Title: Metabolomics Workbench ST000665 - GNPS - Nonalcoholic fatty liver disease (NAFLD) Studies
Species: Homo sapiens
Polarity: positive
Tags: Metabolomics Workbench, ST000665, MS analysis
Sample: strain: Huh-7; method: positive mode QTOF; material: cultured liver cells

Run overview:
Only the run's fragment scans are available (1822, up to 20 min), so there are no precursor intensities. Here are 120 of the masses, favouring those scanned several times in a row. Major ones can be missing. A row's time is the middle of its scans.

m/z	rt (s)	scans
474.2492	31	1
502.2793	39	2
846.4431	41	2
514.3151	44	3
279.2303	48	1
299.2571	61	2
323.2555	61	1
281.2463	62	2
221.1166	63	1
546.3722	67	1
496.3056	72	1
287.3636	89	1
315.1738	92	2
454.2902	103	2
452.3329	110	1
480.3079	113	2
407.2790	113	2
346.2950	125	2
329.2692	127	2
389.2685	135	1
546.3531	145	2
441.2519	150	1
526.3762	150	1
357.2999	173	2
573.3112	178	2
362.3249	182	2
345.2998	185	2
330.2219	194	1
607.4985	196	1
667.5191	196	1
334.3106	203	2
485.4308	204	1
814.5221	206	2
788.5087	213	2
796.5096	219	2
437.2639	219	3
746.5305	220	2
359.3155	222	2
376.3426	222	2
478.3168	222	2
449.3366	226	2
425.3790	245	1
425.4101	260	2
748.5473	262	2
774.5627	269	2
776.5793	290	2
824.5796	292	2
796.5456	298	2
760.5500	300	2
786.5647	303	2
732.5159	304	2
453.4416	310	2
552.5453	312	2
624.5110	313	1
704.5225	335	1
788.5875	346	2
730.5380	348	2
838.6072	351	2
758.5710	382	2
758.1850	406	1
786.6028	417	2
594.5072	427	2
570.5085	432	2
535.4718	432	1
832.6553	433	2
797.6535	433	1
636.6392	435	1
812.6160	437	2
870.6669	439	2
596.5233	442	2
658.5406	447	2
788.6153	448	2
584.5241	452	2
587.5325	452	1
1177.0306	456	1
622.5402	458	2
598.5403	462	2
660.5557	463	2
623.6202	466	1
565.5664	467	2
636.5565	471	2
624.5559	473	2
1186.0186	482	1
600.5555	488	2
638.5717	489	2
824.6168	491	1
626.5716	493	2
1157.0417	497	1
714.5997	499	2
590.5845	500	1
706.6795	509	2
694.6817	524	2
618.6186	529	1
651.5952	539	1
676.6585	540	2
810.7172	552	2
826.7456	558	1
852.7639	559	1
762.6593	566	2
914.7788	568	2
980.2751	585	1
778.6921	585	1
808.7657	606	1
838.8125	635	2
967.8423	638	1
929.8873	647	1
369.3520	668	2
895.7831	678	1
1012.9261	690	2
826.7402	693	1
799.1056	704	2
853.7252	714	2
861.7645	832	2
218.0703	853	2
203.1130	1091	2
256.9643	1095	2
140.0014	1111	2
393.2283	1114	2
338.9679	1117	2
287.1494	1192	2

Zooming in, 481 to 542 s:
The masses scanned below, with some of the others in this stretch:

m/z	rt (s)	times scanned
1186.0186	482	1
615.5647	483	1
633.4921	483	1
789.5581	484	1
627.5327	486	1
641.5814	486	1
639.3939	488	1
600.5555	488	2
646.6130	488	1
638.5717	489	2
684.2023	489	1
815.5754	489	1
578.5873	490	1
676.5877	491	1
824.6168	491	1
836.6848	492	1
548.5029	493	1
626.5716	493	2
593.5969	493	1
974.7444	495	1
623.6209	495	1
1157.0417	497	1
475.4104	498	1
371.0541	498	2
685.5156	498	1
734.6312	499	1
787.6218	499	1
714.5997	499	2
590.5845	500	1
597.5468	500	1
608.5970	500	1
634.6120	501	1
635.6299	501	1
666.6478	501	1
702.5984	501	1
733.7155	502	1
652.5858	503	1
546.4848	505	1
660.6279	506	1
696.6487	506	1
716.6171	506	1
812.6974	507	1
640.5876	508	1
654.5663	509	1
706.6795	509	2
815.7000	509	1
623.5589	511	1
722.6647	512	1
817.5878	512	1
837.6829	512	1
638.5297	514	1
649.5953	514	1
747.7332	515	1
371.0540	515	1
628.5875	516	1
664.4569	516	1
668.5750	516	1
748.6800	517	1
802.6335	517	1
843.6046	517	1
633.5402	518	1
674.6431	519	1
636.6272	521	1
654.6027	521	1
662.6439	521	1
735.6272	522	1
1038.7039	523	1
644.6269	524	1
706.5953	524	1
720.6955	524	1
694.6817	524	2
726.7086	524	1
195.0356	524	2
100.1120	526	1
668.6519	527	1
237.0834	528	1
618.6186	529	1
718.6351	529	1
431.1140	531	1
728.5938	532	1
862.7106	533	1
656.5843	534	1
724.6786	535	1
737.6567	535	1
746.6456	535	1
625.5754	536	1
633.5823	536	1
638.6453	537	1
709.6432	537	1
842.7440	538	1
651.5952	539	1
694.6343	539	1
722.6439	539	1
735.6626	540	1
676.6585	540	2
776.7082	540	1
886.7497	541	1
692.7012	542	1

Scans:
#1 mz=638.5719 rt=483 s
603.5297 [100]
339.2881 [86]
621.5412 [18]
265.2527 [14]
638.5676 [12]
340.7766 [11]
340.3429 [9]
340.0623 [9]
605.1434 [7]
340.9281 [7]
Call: The ion is C39H76NO5+.

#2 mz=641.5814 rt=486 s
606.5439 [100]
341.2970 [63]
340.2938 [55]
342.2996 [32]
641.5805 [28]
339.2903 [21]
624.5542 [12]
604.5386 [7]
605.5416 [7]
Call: The ion is C38H77N2O5+. This ion alone may not settle the call. (p = 0.92).
Annotated peaks:
339.2903 = C21H39O3+
341.2970 = C23H37N2+
342.2996 = C20H40NO3+
606.5439 = C38H72NO4+
624.5542 = C38H74NO5+
641.5805 = C38H77N2O5+ (precursor)

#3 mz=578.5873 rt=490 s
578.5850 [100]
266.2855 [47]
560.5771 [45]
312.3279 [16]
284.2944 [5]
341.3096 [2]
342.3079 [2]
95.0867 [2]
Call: The ion is C38H76NO2+. (p = 1.00).
Annotated peaks:
266.2855 = C18H36N+
284.2944 = C18H38NO+
312.3279 = C20H42NO+
560.5771 = C38H74NO+
578.5850 = C38H76NO2+ (precursor)

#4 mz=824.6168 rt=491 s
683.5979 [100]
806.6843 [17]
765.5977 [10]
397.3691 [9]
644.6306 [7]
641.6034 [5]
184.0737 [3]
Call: [M+H]+ of PE 42:4, C47H86NO8P (rule-based lipid annotation).
Annotated peaks:
397.3691 = C25H49O3+
683.5979 = C45H79O4+

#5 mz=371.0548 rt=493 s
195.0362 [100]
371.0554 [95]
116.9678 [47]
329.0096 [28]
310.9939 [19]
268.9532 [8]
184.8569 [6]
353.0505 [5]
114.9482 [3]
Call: Likely metal adduct ion. (p = 0.78)

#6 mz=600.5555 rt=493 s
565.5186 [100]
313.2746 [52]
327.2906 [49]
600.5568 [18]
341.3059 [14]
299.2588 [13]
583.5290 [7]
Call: diacylglycerol; DG 16:0_17:0; C36H70O5; [M+NH4]+.
Annotated peaks:
299.2588 = C18H35O3+
313.2746 = C19H37O3+
327.2906 = C20H39O3+
341.3059 = C21H41O3+
565.5186 = C36H69O4+
583.5290 = C36H71O5+
600.5568 = C36H74NO5+ (precursor)

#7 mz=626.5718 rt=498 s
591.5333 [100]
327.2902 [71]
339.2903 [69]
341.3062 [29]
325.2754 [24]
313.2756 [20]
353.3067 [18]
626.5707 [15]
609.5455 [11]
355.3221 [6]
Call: Lipid: DG 35:1 (C38H72O5, [M+NH4]+).
Annotated peaks:
313.2756 = C19H37O3+
325.2754 = C20H37O3+
327.2902 = C20H39O3+
339.2903 = C21H39O3+
341.3062 = C21H41O3+
353.3067 = C22H41O3+
355.3221 = C22H43O3+
591.5333 = C38H71O4+
609.5455 = C38H73O5+

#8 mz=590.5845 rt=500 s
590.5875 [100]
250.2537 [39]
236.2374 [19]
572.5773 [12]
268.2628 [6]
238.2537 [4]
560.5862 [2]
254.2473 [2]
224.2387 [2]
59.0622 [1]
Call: The ion is C39H76NO2+. (p = 0.99). Likely class: Sphingolipids.
Annotated peaks:
224.2387 = C15H30N+
236.2374 = C16H30N+
238.2537 = C16H32N+
250.2537 = C17H32N+
254.2473 = C16H32NO+
268.2628 = C17H34NO+
572.5773 = C39H74NO+
590.5875 = C39H76NO2+ (precursor)

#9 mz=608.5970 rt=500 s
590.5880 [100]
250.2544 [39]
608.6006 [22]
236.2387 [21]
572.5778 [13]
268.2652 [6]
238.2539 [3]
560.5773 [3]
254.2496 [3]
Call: Tentatively the lipid Cer 39:1;O2 (C39H77NO3, [M+H]+). (p = 0.61).
Annotated peaks:
236.2387 = C16H30N+
250.2544 = C17H32N+
268.2652 = C17H34NO+
572.5778 = C39H74NO+
590.5880 = C39H76NO2+
608.6006 = C39H78NO3+ (precursor)

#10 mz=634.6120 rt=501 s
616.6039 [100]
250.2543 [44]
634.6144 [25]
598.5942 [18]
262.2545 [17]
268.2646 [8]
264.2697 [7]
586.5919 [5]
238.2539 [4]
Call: The ion is C41H80NO3+. (p = 1.00).
Annotated peaks:
238.2539 = C16H32N+
250.2543 = C17H32N+
262.2545 = C18H32N+
264.2697 = C18H34N+
268.2646 = C17H34NO+
586.5919 = C40H76NO+
598.5942 = C41H76NO+
616.6039 = C41H78NO2+
634.6144 = C41H80NO3+ (precursor)

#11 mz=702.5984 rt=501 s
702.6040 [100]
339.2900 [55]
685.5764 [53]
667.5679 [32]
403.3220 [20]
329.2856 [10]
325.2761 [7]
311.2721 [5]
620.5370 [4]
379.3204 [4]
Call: Best ion formula, uncertain: C44H80NO5+.
Annotated peaks:
311.2721 = C23H35+
325.2761 = C20H37O3+
329.2856 = C23H37O+
339.2900 = C21H39O3+
379.3204 = C24H43O3+
403.3220 = C26H43O3+
667.5679 = C44H75O4+
685.5764 = C44H77O5+
702.6040 = C44H80NO5+ (precursor)

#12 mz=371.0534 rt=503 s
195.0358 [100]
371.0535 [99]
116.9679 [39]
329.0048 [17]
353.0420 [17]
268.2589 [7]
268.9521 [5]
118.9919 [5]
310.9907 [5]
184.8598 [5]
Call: Likely metal adduct ion. (p = 0.78)

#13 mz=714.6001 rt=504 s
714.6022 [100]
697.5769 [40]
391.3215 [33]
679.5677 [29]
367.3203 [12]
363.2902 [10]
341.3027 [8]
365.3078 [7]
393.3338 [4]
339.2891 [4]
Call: Fragments are those of a diacylglycerol. Mass fits DG 42:6, C45H76O5, as [M+NH4]+.
Annotated peaks:
339.2891 = C21H39O3+
363.2902 = C23H39O3+
367.3203 = C23H43O3+
391.3215 = C25H43O3+
679.5677 = C45H75O4+
697.5769 = C45H77O5+
714.6022 = C45H80NO5+ (precursor)

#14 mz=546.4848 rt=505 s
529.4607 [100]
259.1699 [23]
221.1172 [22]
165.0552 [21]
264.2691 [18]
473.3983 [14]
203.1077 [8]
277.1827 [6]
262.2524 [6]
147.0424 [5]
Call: [M+NH4]+ of C35H60O3; a weak lead is CCCCCCCCCCCCCCCCCCOC(=O)C=Cc1cc(C(C)(C)C)c(O)c(C(C)(C)C)c1 or something close to it. (p = 0.66).
Annotated peaks:
165.0552 = C9H9O3+
203.1077 = C13H15O2+
221.1172 = C13H17O3+
259.1699 = C17H23O2+
262.2524 = C18H32N+
264.2691 = C18H34N+
473.3983 = C31H53O3+
529.4607 = C35H61O3+

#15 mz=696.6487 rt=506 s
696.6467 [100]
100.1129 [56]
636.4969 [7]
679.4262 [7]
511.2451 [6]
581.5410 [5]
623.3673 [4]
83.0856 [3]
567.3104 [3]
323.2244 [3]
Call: Best ion formula, uncertain: C43H86NO5+. (p = 0.70).
Annotated peaks:
83.0856 = C6H11+
100.1129 = C6H14N+
696.6467 = C43H86NO5+ (precursor)
Candidates for C43H85NO5 [M+H]+, with the chance of each:
CC(C)CCC(COC(=O)CCCCCCCC(CCCCCCCC(=O)OCC(CCC(C)C)C(C)C)OCCCCN(C)C)C(C)C 0.28
none of these 0.72

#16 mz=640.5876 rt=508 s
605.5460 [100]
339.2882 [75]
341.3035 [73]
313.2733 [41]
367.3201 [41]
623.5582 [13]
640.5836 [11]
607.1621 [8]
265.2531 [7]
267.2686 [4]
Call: diacylglycerol; DG 36:1; C39H74O5; [M+NH4]+.
Annotated peaks:
265.2531 = C18H33O+
267.2686 = C18H35O+
313.2733 = C19H37O3+
339.2882 = C21H39O3+
341.3035 = C21H41O3+
367.3201 = C23H43O3+
623.5582 = C39H75O5+
640.5836 = C39H78NO5+ (precursor)

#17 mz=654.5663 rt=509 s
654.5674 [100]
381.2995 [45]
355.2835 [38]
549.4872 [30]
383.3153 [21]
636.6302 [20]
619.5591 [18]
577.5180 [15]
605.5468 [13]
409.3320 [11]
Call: Likely formula C39H72O6 ([M+NH4]+, ion C39H76NO6+). (p = 0.85).
Annotated peaks:
355.2835 = C21H39O4+
381.2995 = C23H41O4+
383.3153 = C23H43O4+
409.3320 = C25H45O4+
549.4872 = C35H65O4+
577.5180 = C37H69O4+
654.5674 = C39H76NO6+ (precursor)

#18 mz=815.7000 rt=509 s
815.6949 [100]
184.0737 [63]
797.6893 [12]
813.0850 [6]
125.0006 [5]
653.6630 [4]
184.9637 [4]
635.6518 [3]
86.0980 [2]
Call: SM 42:1;O2, C47H95N2O6P, [M+H]+; sphingomyelin by its class-specific fragments.
Annotated peaks:
125.0006 = C2H6O4P+
184.0737 = C5H15NO4P+
635.6518 = C46H83+
653.6630 = C46H85O+
797.6893 = C47H94N2O5P+
815.6949 = C47H96N2O6P+ (precursor)

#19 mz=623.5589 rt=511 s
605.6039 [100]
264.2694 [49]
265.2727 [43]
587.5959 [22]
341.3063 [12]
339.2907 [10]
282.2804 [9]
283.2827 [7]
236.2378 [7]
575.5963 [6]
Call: Elutes with scan 16, and together they fit one molecule, C39H74O5, as [M+NH4]+ there and [M+H]+ here. The ion is then C39H75O5+.

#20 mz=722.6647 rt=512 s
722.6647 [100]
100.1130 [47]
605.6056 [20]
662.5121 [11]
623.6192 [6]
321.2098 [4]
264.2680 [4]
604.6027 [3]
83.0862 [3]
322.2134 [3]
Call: Candidate ion formulas, none certain: C45H88NO5+, score 0.72. Assuming C45H88NO5+: peaks explained: 605.6056 C44H77+, 604.6027 C40H78NO2+, 264.2680 C18H34N+, 83.0862 C6H11+.

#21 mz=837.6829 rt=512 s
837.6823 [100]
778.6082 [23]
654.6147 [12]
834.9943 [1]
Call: Comes out with scan 18, and together they fit one molecule, C47H95N2O6P, as [M+H]+ there and [M+Na]+ here. Likely the lipid SM 42:1;O2 (C47H95N2O6P, [M+Na]+). (p = 0.84).
Annotated peaks:
778.6082 = C44H86NNaO6P+
837.6823 = C47H95N2NaO6P+ (precursor)

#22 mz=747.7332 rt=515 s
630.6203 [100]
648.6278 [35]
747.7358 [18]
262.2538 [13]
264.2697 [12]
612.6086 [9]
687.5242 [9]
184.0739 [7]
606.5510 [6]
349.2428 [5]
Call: Tentatively the lipid Cer 48:3;O2 (C48H91NO3, [M+NH4]+). (p = 0.63).
Annotated peaks:
262.2538 = C18H32N+
264.2697 = C18H34N+
630.6203 = C42H80NO2+
648.6278 = C42H82NO3+
747.7358 = C48H95N2O3+ (precursor)

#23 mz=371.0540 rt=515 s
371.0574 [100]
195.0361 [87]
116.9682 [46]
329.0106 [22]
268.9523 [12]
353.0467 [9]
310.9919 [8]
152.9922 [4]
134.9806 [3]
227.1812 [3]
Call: Likely metal adduct ion. (p = 0.78)

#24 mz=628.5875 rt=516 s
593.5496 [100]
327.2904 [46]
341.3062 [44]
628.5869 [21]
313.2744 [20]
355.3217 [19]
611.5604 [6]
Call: DG 35:0, C38H74O5, [M+NH4]+; diacylglycerol by its class-specific fragments.
Annotated peaks:
313.2744 = C19H37O3+
327.2904 = C20H39O3+
341.3062 = C21H41O3+
355.3217 = C22H43O3+
593.5496 = C38H73O4+
611.5604 = C38H75O5+
628.5869 = C38H78NO5+ (precursor)

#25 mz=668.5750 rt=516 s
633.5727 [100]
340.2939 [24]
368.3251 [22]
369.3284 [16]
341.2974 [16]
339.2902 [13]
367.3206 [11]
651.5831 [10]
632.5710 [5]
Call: The ion is C42H79KNO2+. This ion alone may not settle the call. Some main peaks are unassigned, so the spectrum may be mixed.

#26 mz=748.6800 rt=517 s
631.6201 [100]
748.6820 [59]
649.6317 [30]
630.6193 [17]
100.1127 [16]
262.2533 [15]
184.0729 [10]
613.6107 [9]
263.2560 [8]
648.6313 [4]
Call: Best ion formula, uncertain: C47H90NO5+. (p = 0.65).
Annotated peaks:
100.1127 = C6H14N+
262.2533 = C18H32N+
613.6107 = C39H81O4+
630.6193 = C42H80NO2+
631.6201 = C46H79+
648.6313 = C42H82NO3+
649.6317 = C46H81O+
748.6820 = C47H90NO5+ (precursor)

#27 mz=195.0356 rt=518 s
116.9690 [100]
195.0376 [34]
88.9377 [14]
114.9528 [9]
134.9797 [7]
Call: Likely inorganic or metal-containing ion. (p = 0.80)

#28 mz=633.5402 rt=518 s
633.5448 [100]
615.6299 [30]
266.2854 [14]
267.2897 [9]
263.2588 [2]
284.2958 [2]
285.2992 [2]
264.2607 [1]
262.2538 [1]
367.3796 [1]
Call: Appears at about the same time as scan 24, and together they fit one molecule, C38H74O5, as [M+NH4]+ there and [M+Na]+ here. That would make the ion C38H74NaO5+.

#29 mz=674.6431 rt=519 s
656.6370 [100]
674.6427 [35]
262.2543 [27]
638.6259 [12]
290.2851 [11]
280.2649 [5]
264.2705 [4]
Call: Tentatively the lipid Cer 44:3;O2 (C44H83NO3, [M+H]+). (p = 0.54).
Annotated peaks:
262.2543 = C18H32N+
280.2649 = C18H34NO+
290.2851 = C20H36N+
638.6259 = C44H80NO+
656.6370 = C44H82NO2+
674.6427 = C44H84NO3+ (precursor)

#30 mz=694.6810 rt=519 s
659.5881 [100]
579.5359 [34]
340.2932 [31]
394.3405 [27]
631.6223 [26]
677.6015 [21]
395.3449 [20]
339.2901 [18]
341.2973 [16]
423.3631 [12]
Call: Likely inorganic or metal-containing ion. A better scan would help confirm this. (p = 0.72)

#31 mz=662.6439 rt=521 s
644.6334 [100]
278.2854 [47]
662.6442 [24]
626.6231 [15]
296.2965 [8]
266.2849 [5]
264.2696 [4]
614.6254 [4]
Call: Tentatively the lipid Cer 43:2;O2 (C43H83NO3, [M+H]+). (p = 0.59).
Annotated peaks:
266.2849 = C18H36N+
278.2854 = C19H36N+
296.2965 = C19H38NO+
626.6231 = C43H80NO+
644.6334 = C43H82NO2+
662.6442 = C43H84NO3+ (precursor)

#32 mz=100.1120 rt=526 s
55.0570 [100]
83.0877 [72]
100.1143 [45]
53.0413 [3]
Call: Best ion formula, uncertain: C6H14N+. A better scan would help confirm this.

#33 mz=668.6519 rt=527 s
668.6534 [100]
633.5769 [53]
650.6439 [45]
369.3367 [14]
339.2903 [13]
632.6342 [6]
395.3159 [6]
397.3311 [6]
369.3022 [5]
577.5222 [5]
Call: Best ion formula, uncertain: C42H86NO4+. A better scan would help confirm this. (p = 0.82).
Annotated peaks:
339.2903 = C21H39O3+
369.3367 = C23H45O3+
632.6342 = C42H82NO2+
650.6439 = C42H84NO3+
668.6534 = C42H86NO4+ (precursor)

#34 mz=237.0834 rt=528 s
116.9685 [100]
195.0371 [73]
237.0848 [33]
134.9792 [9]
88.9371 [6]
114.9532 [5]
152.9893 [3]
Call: Likely inorganic or metal-containing ion. (p = 0.93)

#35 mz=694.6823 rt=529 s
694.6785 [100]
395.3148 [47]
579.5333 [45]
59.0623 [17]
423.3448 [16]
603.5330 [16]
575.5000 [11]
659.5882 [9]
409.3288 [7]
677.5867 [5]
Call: Likely inorganic or metal-containing ion. A better scan would help confirm this. (p = 0.78)

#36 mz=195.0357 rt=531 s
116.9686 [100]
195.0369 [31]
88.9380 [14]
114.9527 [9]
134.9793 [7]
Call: Likely inorganic or metal-containing ion. (p = 0.80)

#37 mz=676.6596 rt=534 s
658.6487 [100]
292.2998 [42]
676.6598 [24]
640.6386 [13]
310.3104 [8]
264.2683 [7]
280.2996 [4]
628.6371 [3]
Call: Tentatively the lipid Cer 44:2;O2 (C44H85NO3, [M+H]+). (p = 0.99).
Annotated peaks:
264.2683 = C18H34N+
292.2998 = C20H38N+
310.3104 = C20H40NO+
640.6386 = C44H82NO+
658.6487 = C44H84NO2+
676.6598 = C44H86NO3+ (precursor)

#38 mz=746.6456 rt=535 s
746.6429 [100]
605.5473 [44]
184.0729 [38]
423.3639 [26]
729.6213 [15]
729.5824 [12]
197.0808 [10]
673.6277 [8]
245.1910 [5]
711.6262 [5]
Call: Precursor loses NH3 to 729.6213.

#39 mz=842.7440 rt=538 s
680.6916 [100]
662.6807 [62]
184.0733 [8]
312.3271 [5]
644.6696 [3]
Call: Likely the lipid HexCer 44:0;O2 (C50H99NO8, [M+H]+). (p = 0.76).
Annotated peaks:
312.3271 = C20H42NO+
662.6807 = C44H88NO2+
680.6916 = C44H90NO3+

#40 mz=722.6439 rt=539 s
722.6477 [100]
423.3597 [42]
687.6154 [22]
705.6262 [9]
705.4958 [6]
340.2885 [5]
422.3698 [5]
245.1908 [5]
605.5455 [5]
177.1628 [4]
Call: Not annotated.

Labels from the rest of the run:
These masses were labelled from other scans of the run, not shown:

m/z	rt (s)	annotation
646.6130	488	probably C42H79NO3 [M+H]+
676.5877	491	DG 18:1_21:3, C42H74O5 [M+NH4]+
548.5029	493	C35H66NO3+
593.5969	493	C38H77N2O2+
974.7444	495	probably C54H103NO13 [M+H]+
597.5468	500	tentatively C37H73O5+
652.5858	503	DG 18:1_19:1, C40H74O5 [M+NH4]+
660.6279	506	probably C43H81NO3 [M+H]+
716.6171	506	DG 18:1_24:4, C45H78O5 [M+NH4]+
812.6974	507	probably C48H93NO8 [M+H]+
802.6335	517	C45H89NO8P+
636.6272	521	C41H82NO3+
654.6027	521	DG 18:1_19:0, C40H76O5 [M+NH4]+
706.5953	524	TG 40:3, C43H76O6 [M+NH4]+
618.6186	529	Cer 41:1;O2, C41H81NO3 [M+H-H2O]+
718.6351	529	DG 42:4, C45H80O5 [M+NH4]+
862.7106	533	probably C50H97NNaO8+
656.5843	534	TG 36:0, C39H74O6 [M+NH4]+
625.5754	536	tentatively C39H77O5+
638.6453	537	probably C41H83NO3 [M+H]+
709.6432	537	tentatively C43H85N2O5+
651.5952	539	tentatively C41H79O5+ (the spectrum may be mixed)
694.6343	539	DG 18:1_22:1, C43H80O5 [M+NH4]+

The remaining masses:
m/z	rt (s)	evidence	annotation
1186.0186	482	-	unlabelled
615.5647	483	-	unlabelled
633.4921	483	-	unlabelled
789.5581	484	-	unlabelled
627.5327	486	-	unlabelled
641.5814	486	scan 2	probably C38H77N2O5+
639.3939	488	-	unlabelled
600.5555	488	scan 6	DG 16:0_17:0, C36H70O5 [M+NH4]+
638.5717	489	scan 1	probably C39H76NO5+
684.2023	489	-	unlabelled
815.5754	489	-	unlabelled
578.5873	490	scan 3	C38H76NO2+
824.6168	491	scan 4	PE 42:4, C47H86NO8P [M+H]+
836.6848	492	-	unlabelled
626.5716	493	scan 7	DG 35:1, C38H72O5 [M+NH4]+
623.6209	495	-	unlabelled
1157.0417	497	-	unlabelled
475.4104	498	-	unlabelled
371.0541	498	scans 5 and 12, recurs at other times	probably a metal adduct ion (perhaps background, or a peak's tail)
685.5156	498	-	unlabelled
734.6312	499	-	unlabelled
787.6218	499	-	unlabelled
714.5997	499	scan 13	DG 42:6, C45H76O5 [M+NH4]+
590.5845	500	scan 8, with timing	probably [M+H-H2O]+ of the molecule that gives 608.5970 (tentatively Cer 39:1;O2)
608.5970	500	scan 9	tentatively Cer 39:1;O2, C39H77NO3 [M+H]+
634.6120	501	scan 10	C41H80NO3+
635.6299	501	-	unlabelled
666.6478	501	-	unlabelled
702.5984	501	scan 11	tentatively C44H80NO5+
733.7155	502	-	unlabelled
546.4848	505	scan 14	tentatively CCCCCCCCCCCCCCCCCCOC(=O)C=Cc1cc(C(C)(C)C)c(O)c(C(C)(C)C)c1 or an isomer, C35H60O3 [M+NH4]+, usually a lab contaminant
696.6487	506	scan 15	tentatively C43H86NO5+
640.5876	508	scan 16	DG 36:1, C39H74O5 [M+NH4]+
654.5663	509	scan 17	probably C39H72O6 [M+NH4]+
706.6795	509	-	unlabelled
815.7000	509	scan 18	SM 42:1;O2, C47H95N2O6P [M+H]+
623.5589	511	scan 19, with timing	probably [M+H]+ of the molecule that gives 640.5876 (DG 36:1)
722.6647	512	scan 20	unlabelled
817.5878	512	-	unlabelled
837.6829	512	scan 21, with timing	probably [M+Na]+ of the molecule that gives 815.7000 (SM 42:1;O2)
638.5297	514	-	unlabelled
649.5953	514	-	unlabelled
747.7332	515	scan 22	tentatively Cer 48:3;O2, C48H91NO3 [M+NH4]+
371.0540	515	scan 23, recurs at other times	probably a metal adduct ion (perhaps background, or a peak's tail)
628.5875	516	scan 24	DG 35:0, C38H74O5 [M+NH4]+
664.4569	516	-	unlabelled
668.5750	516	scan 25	probably C42H79KNO2+ (the spectrum may be mixed)
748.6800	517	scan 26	tentatively C47H90NO5+
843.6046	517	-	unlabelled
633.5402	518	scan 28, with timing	probably [M+Na]+ of the molecule that gives 628.5875 (DG 35:0)
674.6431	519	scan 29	tentatively Cer 44:3;O2, C44H83NO3 [M+H]+
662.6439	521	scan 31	tentatively Cer 43:2;O2, C43H83NO3 [M+H]+
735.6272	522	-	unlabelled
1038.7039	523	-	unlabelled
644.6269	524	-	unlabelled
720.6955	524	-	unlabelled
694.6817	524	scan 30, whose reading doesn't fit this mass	unlabelled
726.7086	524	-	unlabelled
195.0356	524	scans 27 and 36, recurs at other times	probably an inorganic or metal-containing ion (perhaps background, or a peak's tail)
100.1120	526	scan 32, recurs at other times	tentatively C6H14N+ (perhaps background, or a peak's tail)
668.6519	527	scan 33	tentatively C42H86NO4+
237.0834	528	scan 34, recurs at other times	probably an inorganic or metal-containing ion (perhaps background, or a peak's tail)
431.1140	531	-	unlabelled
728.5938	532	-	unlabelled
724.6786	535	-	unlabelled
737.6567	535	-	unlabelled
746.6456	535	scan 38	unlabelled
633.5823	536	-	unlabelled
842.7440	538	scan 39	likely HexCer 44:0;O2, C50H99NO8 [M+H]+
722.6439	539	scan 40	unlabelled
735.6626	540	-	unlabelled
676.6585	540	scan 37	tentatively Cer 44:2;O2, C44H85NO3 [M+H]+
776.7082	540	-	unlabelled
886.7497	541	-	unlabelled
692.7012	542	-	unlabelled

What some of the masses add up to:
- At 500 s, 2 masses probably come from one molecule, tentatively Cer 39:1;O2 (C39H77NO3): 608.5970 [M+H]+ and 590.5845 [M+H-H2O]+.
- At 508 s, 2 masses probably come from one molecule, DG 36:1 (C39H74O5): 640.5876 [M+NH4]+ and 623.5589 [M+H]+.
- At 509 s, 2 masses probably come from one molecule, SM 42:1;O2 (C47H95N2O6P): 815.7000 [M+H]+ and 837.6829 [M+Na]+.
- At 516 s, 2 masses probably come from one molecule, DG 35:0 (C38H74O5): 628.5875 [M+NH4]+ and 633.5402 [M+Na]+.